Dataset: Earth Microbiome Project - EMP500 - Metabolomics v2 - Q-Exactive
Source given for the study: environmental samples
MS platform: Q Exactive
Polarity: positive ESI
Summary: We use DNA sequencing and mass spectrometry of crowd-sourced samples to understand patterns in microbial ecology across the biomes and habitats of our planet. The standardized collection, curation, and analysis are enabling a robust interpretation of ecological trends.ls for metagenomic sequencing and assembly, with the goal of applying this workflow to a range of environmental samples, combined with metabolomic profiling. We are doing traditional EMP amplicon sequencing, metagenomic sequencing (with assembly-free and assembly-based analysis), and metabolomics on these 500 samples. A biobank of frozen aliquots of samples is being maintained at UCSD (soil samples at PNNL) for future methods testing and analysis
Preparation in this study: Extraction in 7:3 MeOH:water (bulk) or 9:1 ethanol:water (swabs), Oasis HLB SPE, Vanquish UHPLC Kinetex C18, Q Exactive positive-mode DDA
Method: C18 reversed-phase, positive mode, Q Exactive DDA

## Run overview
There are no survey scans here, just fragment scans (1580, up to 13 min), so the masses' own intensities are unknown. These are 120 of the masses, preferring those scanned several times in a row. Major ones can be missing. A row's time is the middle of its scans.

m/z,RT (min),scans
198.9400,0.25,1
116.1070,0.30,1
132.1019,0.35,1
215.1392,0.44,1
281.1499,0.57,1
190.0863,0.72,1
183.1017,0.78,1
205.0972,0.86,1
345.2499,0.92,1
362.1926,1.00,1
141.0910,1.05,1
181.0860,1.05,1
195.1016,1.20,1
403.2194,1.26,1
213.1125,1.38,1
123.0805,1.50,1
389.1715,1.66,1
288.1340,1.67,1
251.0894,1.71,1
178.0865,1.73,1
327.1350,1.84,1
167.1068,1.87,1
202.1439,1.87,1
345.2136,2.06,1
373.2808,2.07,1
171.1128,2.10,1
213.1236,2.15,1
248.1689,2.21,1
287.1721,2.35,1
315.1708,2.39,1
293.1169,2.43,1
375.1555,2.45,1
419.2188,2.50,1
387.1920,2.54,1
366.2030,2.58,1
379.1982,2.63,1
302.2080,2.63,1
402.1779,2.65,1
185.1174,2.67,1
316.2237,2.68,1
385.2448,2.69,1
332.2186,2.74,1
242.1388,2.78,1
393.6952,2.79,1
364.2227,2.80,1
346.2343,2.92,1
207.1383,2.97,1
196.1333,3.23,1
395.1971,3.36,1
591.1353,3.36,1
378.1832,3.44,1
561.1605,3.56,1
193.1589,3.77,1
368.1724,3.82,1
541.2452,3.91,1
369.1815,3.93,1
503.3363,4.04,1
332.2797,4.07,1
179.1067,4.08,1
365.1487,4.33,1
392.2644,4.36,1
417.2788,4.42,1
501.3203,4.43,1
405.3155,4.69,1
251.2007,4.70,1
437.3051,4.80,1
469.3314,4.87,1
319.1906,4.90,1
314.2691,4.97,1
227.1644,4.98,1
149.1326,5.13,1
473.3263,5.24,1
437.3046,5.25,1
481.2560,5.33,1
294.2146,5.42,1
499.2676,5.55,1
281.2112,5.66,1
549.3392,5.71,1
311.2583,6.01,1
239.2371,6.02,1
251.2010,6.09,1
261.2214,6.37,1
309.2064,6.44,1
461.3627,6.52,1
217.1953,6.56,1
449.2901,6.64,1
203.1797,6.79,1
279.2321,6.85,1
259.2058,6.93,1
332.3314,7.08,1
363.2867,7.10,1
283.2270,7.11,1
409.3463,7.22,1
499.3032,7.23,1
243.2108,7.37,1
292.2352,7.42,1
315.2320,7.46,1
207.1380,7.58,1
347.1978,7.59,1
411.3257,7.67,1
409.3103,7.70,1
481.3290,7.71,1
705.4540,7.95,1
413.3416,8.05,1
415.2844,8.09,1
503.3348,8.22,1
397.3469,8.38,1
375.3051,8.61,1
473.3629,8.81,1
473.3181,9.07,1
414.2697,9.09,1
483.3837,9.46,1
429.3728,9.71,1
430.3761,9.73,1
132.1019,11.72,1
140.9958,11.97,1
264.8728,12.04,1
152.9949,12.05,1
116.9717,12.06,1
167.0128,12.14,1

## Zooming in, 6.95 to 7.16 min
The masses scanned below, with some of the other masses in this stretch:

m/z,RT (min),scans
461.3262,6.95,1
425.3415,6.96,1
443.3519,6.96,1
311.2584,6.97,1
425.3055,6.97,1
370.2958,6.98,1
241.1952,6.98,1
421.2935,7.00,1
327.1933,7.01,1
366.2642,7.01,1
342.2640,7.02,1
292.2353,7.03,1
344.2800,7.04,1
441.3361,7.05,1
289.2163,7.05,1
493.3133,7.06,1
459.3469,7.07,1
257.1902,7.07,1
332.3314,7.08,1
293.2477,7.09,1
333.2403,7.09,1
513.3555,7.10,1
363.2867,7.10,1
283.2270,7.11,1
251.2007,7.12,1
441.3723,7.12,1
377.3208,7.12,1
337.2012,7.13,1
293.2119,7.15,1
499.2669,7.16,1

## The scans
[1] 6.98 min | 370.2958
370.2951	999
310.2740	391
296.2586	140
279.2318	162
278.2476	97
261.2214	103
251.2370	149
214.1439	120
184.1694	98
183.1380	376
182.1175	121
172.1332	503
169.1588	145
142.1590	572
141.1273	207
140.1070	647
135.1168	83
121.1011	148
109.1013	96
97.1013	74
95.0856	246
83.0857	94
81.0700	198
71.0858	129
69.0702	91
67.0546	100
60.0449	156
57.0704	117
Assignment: Level 3: related to the [M+CH3CN+H]+ ion of 8-hydroxy-8-(3-octyloxiran-2-yl)octanoic acid, CCCCCCCCC1OC1C(O)CCCCCCC(=O)O, with +CH2 (+14.0157 Da). Formula C19H36O4, [M+CH3CN+H]+. Most simply one more CH2 (methylated form or homolog), position undetermined.
Peak assignments:
370.2951 precursor
310.2740 C19H36NO2+ (C2H4O2 lost)
296.2586 C18H34NO2+ (C3H6O2 lost)
279.2318 C18H31O2+ (C3H9NO2 lost)
278.2476 C18H32NO+ (C3H8O3 lost)
261.2214 C18H29O+
251.2370 C17H31O+
214.1439 C11H20NO3+
184.1694 C11H22NO+
183.1380 C11H19O2+
182.1175 C10H16NO2+
172.1332 C9H18NO2+
169.1588 C11H21O+
142.1590 C9H20N+
141.1273 C9H17O+
140.1070 C8H14NO+
109.1013 C8H13+
97.1013 C7H13+
95.0856 C7H11+
83.0857 C6H11+
81.0700 C6H9+
71.0858 C5H11+
69.0702 C5H9+
67.0546 C5H7+
60.0449 C2H6NO+
57.0704 C4H9+

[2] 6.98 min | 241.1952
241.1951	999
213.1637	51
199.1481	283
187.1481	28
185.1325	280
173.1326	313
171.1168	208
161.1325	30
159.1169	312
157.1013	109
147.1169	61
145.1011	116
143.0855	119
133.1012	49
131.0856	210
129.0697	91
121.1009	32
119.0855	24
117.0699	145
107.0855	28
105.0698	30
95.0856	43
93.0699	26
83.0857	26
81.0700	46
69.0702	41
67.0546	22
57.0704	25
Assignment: Ion formula C18H25+; adduct and structure open. (p = 0.99).
Peak assignments:
241.1951 precursor
213.1637 C16H21+ (C2H4 lost)
199.1481 C15H19+ (C3H6 lost)
187.1481 C14H19+ (C4H6 lost)
185.1325 C14H17+ (C4H8 lost)
173.1326 C13H17+ (C5H8 lost)
171.1168 C13H15+ (C5H10 lost)
161.1325 C12H17+ (C6H8 lost)
159.1169 C12H15+ (C6H10 lost)
157.1013 C12H13+ (C6H12 lost)
145.1011 C11H13+ (C7H12 lost)
143.0855 C11H11+ (C7H14 lost)
131.0856 C10H11+
129.0697 C10H9+
119.0855 C9H11+
117.0699 C9H9+
107.0855 C8H11+
105.0698 C8H9+
95.0856 C7H11+
93.0699 C7H9+
83.0857 C6H11+
81.0700 C6H9+
69.0702 C5H9+
67.0546 C5H7+
57.0704 C4H9+

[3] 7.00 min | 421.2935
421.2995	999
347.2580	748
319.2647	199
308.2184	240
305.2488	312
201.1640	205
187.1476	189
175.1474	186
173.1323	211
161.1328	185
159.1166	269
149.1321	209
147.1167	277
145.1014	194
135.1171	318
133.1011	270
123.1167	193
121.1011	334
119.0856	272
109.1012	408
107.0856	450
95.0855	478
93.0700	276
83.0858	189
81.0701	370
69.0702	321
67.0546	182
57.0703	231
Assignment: Fragments with one fitting formula: 173.1323 C13H17+, 161.1328 C12H17+, 159.1166 C12H15+, 149.1321 C11H17+, 145.1014 C11H13+, 123.1167 C9H15+, 119.0856 C9H11+, 109.1012 C8H13+, 107.0856 C8H11+, 95.0855 C7H11+, 93.0700 C7H9+, 83.0858 C6H11+, 81.0701 C6H9+, 69.0702 C5H9+, 67.0546 C5H7+, 57.0703 C4H9+.

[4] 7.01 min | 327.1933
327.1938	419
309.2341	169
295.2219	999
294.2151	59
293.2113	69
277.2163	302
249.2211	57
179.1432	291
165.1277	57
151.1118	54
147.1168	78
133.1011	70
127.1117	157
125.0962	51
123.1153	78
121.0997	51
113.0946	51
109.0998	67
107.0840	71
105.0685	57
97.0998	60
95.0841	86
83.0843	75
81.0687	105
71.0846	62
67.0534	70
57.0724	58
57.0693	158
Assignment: Best ion formula, uncertain: C19H28NaO3+. This scan alone may not settle the call. Much of the strong signal is not assigned to this ion.

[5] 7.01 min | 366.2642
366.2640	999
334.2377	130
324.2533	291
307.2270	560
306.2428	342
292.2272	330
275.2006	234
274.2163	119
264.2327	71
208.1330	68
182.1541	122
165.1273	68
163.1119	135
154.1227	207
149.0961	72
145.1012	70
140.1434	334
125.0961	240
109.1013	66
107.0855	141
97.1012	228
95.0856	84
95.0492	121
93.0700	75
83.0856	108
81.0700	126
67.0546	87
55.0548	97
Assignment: Ion formula C21H36NO4+; adduct and structure open. (p = 0.99).
Peak assignments:
366.2640 precursor
334.2377 C20H32NO3+ (CH4O lost)
324.2533 C19H34NO3+ (C2H2O lost)
307.2270 C19H31O3+ (C2H5NO lost)
306.2428 C19H32NO2+ (C2H4O2 lost)
292.2272 C18H30NO2+ (C3H6O2 lost)
275.2006 C18H27O2+ (C3H9NO2 lost)
274.2163 C18H28NO+ (C3H8O3 lost)
264.2327 C17H30NO+
208.1330 C12H18NO2+
182.1541 C11H20NO+
165.1273 C11H17O+
163.1119 C11H15O+
154.1227 C9H16NO+
149.0961 C10H13O+
145.1012 C11H13+
140.1434 C9H18N+
125.0961 C8H13O+
109.1013 C8H13+
107.0855 C8H11+
97.1012 C7H13+
95.0856 C7H11+
95.0492 C6H7O+
93.0700 C7H9+
83.0856 C6H11+
81.0700 C6H9+
67.0546 C5H7+
55.0548 C4H7+

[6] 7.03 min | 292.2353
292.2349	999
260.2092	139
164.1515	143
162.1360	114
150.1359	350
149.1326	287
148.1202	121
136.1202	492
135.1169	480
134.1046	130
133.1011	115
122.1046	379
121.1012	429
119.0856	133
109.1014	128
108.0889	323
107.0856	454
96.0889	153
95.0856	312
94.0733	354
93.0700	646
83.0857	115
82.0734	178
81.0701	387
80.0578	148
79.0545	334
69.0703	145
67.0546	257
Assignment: Ion formula C19H31O2+; adduct and structure open. (p = 0.98) Class: Fatty Acyls. The selected precursor is its M+1 isotope peak.

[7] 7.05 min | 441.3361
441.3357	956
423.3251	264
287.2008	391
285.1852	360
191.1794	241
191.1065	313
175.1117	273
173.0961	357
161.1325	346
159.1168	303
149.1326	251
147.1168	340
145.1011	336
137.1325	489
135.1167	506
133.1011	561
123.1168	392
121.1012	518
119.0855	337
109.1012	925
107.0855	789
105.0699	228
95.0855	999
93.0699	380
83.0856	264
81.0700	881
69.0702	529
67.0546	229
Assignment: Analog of Ergosterol peroxide (CC(C)C(C)C=CC(C)C1CCC2C1(C)CCC1C23C=CC2(CC(O)CCC12C)OO3); mass difference +12.0000, +C. So [M+H]+ of C29H44O3. The formula is firmer than the structure.
Peak assignments:
441.3357 precursor
423.3251 C29H43O2+ (H2O lost)
191.1065 C12H15O2+
175.1117 C12H15O+
173.0961 C12H13O+
161.1325 C12H17+
159.1168 C12H15+
149.1326 C11H17+
145.1011 C11H13+
137.1325 C10H17+
123.1168 C9H15+
119.0855 C9H11+
109.1012 C8H13+
107.0855 C8H11+
105.0699 C8H9+
95.0855 C7H11+
93.0699 C7H9+
83.0856 C6H11+
81.0700 C6H9+
69.0702 C5H9+
67.0546 C5H7+

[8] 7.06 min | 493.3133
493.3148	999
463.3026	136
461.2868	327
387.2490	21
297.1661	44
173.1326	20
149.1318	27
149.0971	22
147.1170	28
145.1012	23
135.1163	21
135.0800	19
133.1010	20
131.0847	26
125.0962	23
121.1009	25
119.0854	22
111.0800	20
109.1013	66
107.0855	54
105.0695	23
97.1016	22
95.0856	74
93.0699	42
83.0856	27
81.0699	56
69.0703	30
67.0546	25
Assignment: Best ion formula, uncertain: C26H46NaO7+. This ion alone may not settle the call. (p = 0.50).
Peak assignments:
493.3148 precursor
463.3026 C25H44NaO6+ (CH2O lost)
461.2868 C25H42NaO6+ (CH4O lost)
173.1326 C13H17+
149.1318 C11H17+
149.0971 C10H13O+
145.1012 C11H13+
135.0800 C9H11O+
131.0847 C10H11+
125.0962 C8H13O+
119.0854 C9H11+
111.0800 C7H11O+
109.1013 C8H13+
107.0855 C8H11+
105.0695 C8H9+
97.1016 C7H13+
95.0856 C7H11+
93.0699 C7H9+
83.0856 C6H11+
81.0699 C6H9+
69.0703 C5H9+
67.0546 C5H7+

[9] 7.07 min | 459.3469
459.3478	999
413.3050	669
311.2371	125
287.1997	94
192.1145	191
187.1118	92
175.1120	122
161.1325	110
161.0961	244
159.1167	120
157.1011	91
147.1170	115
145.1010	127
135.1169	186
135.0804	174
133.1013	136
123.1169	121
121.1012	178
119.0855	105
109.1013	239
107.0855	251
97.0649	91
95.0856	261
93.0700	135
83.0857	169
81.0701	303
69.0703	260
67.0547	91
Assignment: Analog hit: Ergosterol peroxide | CC(C)C(C)C=CC(C)C1CCC2C1(C)CCC1C23C=CC2(CC(O)CCC12C)OO3 | [M+H]+ | delta +30.0106 | +CH2O. Likely C29H46O4, observed as [M+H]+. The scaffold is a hypothesis.
Peak assignments:
459.3478 precursor
187.1118 C13H15O+
175.1120 C12H15O+
161.1325 C12H17+
161.0961 C11H13O+
159.1167 C12H15+
157.1011 C12H13+
145.1010 C11H13+
135.0804 C9H11O+
123.1169 C9H15+
119.0855 C9H11+
109.1013 C8H13+
107.0855 C8H11+
97.0649 C6H9O+
95.0856 C7H11+
93.0700 C7H9+
83.0857 C6H11+
81.0701 C6H9+
69.0703 C5H9+
67.0547 C5H7+

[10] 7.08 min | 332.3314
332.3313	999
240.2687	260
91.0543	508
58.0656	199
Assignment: Ion formula C23H42N+; adduct and structure open. (p = 1.00). Class: Benzene and substituted derivatives.
Peak assignments:
332.3313 precursor
240.2687 C16H34N+ (C7H8 lost)
91.0543 C7H7+
58.0656 C3H8N+

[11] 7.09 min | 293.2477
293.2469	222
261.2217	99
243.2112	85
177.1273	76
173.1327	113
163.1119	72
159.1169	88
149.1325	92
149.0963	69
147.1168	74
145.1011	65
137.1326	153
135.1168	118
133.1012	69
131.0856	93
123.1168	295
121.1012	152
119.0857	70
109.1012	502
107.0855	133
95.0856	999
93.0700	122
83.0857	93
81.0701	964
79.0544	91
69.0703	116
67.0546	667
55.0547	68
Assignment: A weak lead: FA 18:3 methyl ester, C19H32O2, [M+H]+. (p = 0.59).
Peak assignments:
293.2469 precursor
261.2217 C18H29O+ (CH4O lost)
243.2112 C18H27+
177.1273 C12H17O+
163.1119 C11H15O+
159.1169 C12H15+
149.1325 C11H17+
149.0963 C10H13O+
145.1011 C11H13+
137.1326 C10H17+
131.0856 C10H11+
123.1168 C9H15+
119.0857 C9H11+
109.1012 C8H13+
107.0855 C8H11+
95.0856 C7H11+
93.0700 C7H9+
83.0857 C6H11+
81.0701 C6H9+
79.0544 C6H7+
69.0703 C5H9+
67.0546 C5H7+
55.0547 C4H7+

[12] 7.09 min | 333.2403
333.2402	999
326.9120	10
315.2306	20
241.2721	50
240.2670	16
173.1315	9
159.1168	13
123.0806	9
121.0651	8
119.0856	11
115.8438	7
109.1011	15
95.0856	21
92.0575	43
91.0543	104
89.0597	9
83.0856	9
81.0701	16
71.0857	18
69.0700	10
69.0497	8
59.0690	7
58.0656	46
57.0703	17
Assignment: Best ion formula, uncertain: C19H34NaO3+. (p = 0.51).
Peak assignments:
333.2402 precursor
315.2306 C19H32NaO2+ (H2O lost)
159.1168 C12H15+
123.0806 C8H11O+
121.0651 C8H9O+
119.0856 C9H11+
109.1011 C8H13+
95.0856 C7H11+
91.0543 C7H7+
83.0856 C6H11+
81.0701 C6H9+
71.0857 C5H11+
69.0700 C5H9+
57.0703 C4H9+

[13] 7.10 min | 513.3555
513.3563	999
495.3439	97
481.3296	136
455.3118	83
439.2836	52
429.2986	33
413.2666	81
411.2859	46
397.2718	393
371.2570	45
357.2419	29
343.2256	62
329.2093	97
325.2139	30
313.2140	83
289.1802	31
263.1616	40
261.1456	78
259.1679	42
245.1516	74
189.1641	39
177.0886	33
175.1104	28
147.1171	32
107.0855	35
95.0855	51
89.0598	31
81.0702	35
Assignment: Best ion formula, uncertain: C30H50NaO5+. (p = 0.62).
Peak assignments:
513.3563 precursor
495.3439 C30H48NaO4+ (H2O lost)
481.3296 C29H46NaO4+ (CH4O lost)
439.2836 C26H40NaO4+ (C4H10O lost)
429.2986 C25H42NaO4+ (C5H8O lost)
413.2666 C24H38NaO4+
397.2718 C24H38NaO3+
371.2570 C22H36NaO3+
357.2419 C23H33O3+
343.2256 C20H32NaO3+
329.2093 C19H30NaO3+
325.2139 C20H30NaO2+
313.2140 C19H30NaO2+
289.1802 C18H25O3+
263.1616 C14H24NaO3+
261.1456 C14H22NaO3+
259.1679 C15H24NaO2+
245.1516 C14H22NaO2+
189.1641 C14H21+
177.0886 C9H14NaO2+
175.1104 C10H16NaO+
107.0855 C8H11+
95.0855 C7H11+
81.0702 C6H9+

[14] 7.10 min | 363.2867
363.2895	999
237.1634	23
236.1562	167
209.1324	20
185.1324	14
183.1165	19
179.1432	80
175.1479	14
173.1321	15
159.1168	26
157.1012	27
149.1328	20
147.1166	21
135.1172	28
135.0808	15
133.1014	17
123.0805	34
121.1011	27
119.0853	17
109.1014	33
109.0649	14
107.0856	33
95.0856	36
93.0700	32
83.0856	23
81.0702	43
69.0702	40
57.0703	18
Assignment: Fragments with one fitting formula: 159.1168 C12H15+, 157.1012 C12H13+, 149.1328 C11H17+, 135.0808 C9H11O+, 123.0805 C8H11O+, 119.0853 C9H11+, 109.1014 C8H13+, 109.0649 C7H9O+, 107.0856 C8H11+, 95.0856 C7H11+, 93.0700 C7H9+, 83.0856 C6H11+, 81.0702 C6H9+, 69.0702 C5H9+, 57.0703 C4H9+.

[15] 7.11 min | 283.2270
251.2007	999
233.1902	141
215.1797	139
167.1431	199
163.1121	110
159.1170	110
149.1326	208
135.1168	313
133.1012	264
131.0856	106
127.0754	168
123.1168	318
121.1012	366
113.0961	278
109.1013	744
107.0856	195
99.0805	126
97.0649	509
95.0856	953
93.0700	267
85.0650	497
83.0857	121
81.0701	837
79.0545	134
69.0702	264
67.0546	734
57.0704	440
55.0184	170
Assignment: Ion formula C17H31O3+; adduct and structure open. (p = 0.99).
Peak assignments:
251.2007 C16H27O2+ (CH4O lost)
233.1902 C16H25O+
215.1797 C16H23+
167.1431 C11H19O+
149.1326 C11H17+
131.0856 C10H11+
127.0754 C7H11O2+
123.1168 C9H15+
113.0961 C7H13O+
109.1013 C8H13+
107.0856 C8H11+
99.0805 C6H11O+
97.0649 C6H9O+
95.0856 C7H11+
93.0700 C7H9+
85.0650 C5H9O+
83.0857 C6H11+
81.0701 C6H9+
79.0545 C6H7+
69.0702 C5H9+
67.0546 C5H7+
57.0704 C4H9+
55.0184 C3H3O+

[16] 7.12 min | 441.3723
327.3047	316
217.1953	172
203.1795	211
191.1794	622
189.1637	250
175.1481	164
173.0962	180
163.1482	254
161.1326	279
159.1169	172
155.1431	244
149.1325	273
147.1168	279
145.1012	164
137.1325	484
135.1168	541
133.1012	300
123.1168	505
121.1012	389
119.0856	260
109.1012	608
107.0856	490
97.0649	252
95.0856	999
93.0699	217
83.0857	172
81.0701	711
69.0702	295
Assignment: Ion formula C30H49O2+; adduct and structure open. (p = 1.00). Class: Prenol lipids.
Peak assignments:
327.3047 C24H39+
217.1953 C16H25+
203.1795 C15H23+
191.1794 C14H23+
189.1637 C14H21+
175.1481 C13H19+
173.0962 C12H13O+
163.1482 C12H19+
161.1326 C12H17+
159.1169 C12H15+
155.1431 C10H19O+
149.1325 C11H17+
145.1012 C11H13+
137.1325 C10H17+
123.1168 C9H15+
119.0856 C9H11+
109.1012 C8H13+
107.0856 C8H11+
97.0649 C6H9O+
95.0856 C7H11+
93.0699 C7H9+
83.0857 C6H11+
81.0701 C6H9+
69.0702 C5H9+

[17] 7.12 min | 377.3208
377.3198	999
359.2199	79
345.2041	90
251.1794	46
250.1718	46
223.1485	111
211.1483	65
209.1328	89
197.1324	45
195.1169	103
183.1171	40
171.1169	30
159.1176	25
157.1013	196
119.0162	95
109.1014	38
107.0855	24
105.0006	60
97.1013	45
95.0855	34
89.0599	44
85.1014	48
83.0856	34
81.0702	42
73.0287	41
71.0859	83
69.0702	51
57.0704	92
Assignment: C28H41+; most likely C28H44O2 as [M+H-2H2O]+. No structure assigned. (p = 0.71).
Chance of each structure:
Cc1c2c(cc3c1CCC1(C)C3CCC1C(C)C=CC(C)C(C)C)CCC=C2 as [M+H]+: 0.09
Cc1c2c(cc3c1C(O)CC1(C)C3CCC1C(C)CCC(C)C(C)C)CCC(O)C2 as [M+H-2H2O]+ (in silico): 0.03
something else: 0.88
Peak assignments:
377.3198 precursor
251.1794 C19H23+
250.1718 C19H22+•
223.1485 C17H19+
211.1483 C16H19+
209.1328 C16H17+
197.1324 C15H17+
195.1169 C15H15+
183.1171 C14H15+
171.1169 C13H15+
159.1176 C12H15+
157.1013 C12H13+
109.1014 C8H13+
107.0855 C8H11+
97.1013 C7H13+
95.0855 C7H11+
85.1014 C6H13+
83.0856 C6H11+
81.0702 C6H9+
71.0859 C5H11+
69.0702 C5H9+
57.0704 C4H9+

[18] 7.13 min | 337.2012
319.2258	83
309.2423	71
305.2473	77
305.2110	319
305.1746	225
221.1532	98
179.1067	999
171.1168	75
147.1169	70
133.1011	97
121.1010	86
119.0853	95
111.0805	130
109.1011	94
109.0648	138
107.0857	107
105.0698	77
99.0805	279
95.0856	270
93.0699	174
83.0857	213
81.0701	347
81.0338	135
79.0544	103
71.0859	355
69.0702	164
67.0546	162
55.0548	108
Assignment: Best ion formula, uncertain: C19H29O5+. (p = 0.70).
Peak assignments:
305.1746 C18H25O4+ (CH4O lost)
221.1532 C14H21O2+
179.1067 C11H15O2+
171.1168 C13H15+
119.0853 C9H11+
111.0805 C7H11O+
109.1011 C8H13+
109.0648 C7H9O+
107.0857 C8H11+
105.0698 C8H9+
99.0805 C6H11O+
95.0856 C7H11+
93.0699 C7H9+
83.0857 C6H11+
81.0701 C6H9+
81.0338 C5H5O+
79.0544 C6H7+
71.0859 C5H11+
69.0702 C5H9+
67.0546 C5H7+
55.0548 C4H7+

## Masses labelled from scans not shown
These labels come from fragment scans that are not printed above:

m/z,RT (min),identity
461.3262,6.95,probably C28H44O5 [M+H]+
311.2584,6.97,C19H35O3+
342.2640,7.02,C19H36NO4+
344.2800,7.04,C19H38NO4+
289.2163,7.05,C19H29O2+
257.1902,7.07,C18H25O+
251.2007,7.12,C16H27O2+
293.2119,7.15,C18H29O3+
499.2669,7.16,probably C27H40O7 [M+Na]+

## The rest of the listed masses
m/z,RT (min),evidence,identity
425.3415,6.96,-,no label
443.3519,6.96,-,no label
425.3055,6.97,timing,probably [M+H-2H2O]+ of the molecule that gives 461.3262 (C28H44O5)
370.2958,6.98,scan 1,probably C19H36O4 [M+CH3CN+H]+
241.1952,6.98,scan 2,C18H25+
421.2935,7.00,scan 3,no label
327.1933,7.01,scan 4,tentatively C19H28NaO3+ (the spectrum may be mixed)
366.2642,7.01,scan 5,C21H36NO4+
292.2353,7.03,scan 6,perhaps an isotope peak of C19H31O2+
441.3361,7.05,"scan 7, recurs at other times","probably C29H44O3 [M+H]+ (perhaps background, or a peak's tail)"
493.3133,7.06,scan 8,tentatively C26H46NaO7+
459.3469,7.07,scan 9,probably C29H46O4 [M+H]+
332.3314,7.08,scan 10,C23H42N+
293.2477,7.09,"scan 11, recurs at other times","tentatively FA 18:3 methyl ester, C19H32O2 [M+H]+ (perhaps background, or a peak's tail)"
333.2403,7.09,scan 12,tentatively C19H34NaO3+
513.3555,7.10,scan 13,tentatively C30H50NaO5+
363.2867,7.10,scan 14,no label
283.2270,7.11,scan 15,C17H31O3+
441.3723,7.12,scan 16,C30H49O2+
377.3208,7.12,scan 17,probably C28H44O2 [M+H-2H2O]+
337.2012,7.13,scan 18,tentatively C19H29O5+

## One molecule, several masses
- At 6.95 min, 2 masses probably come from one molecule, C28H44O5: 461.3262 [M+H]+ and 425.3055 [M+H-2H2O]+.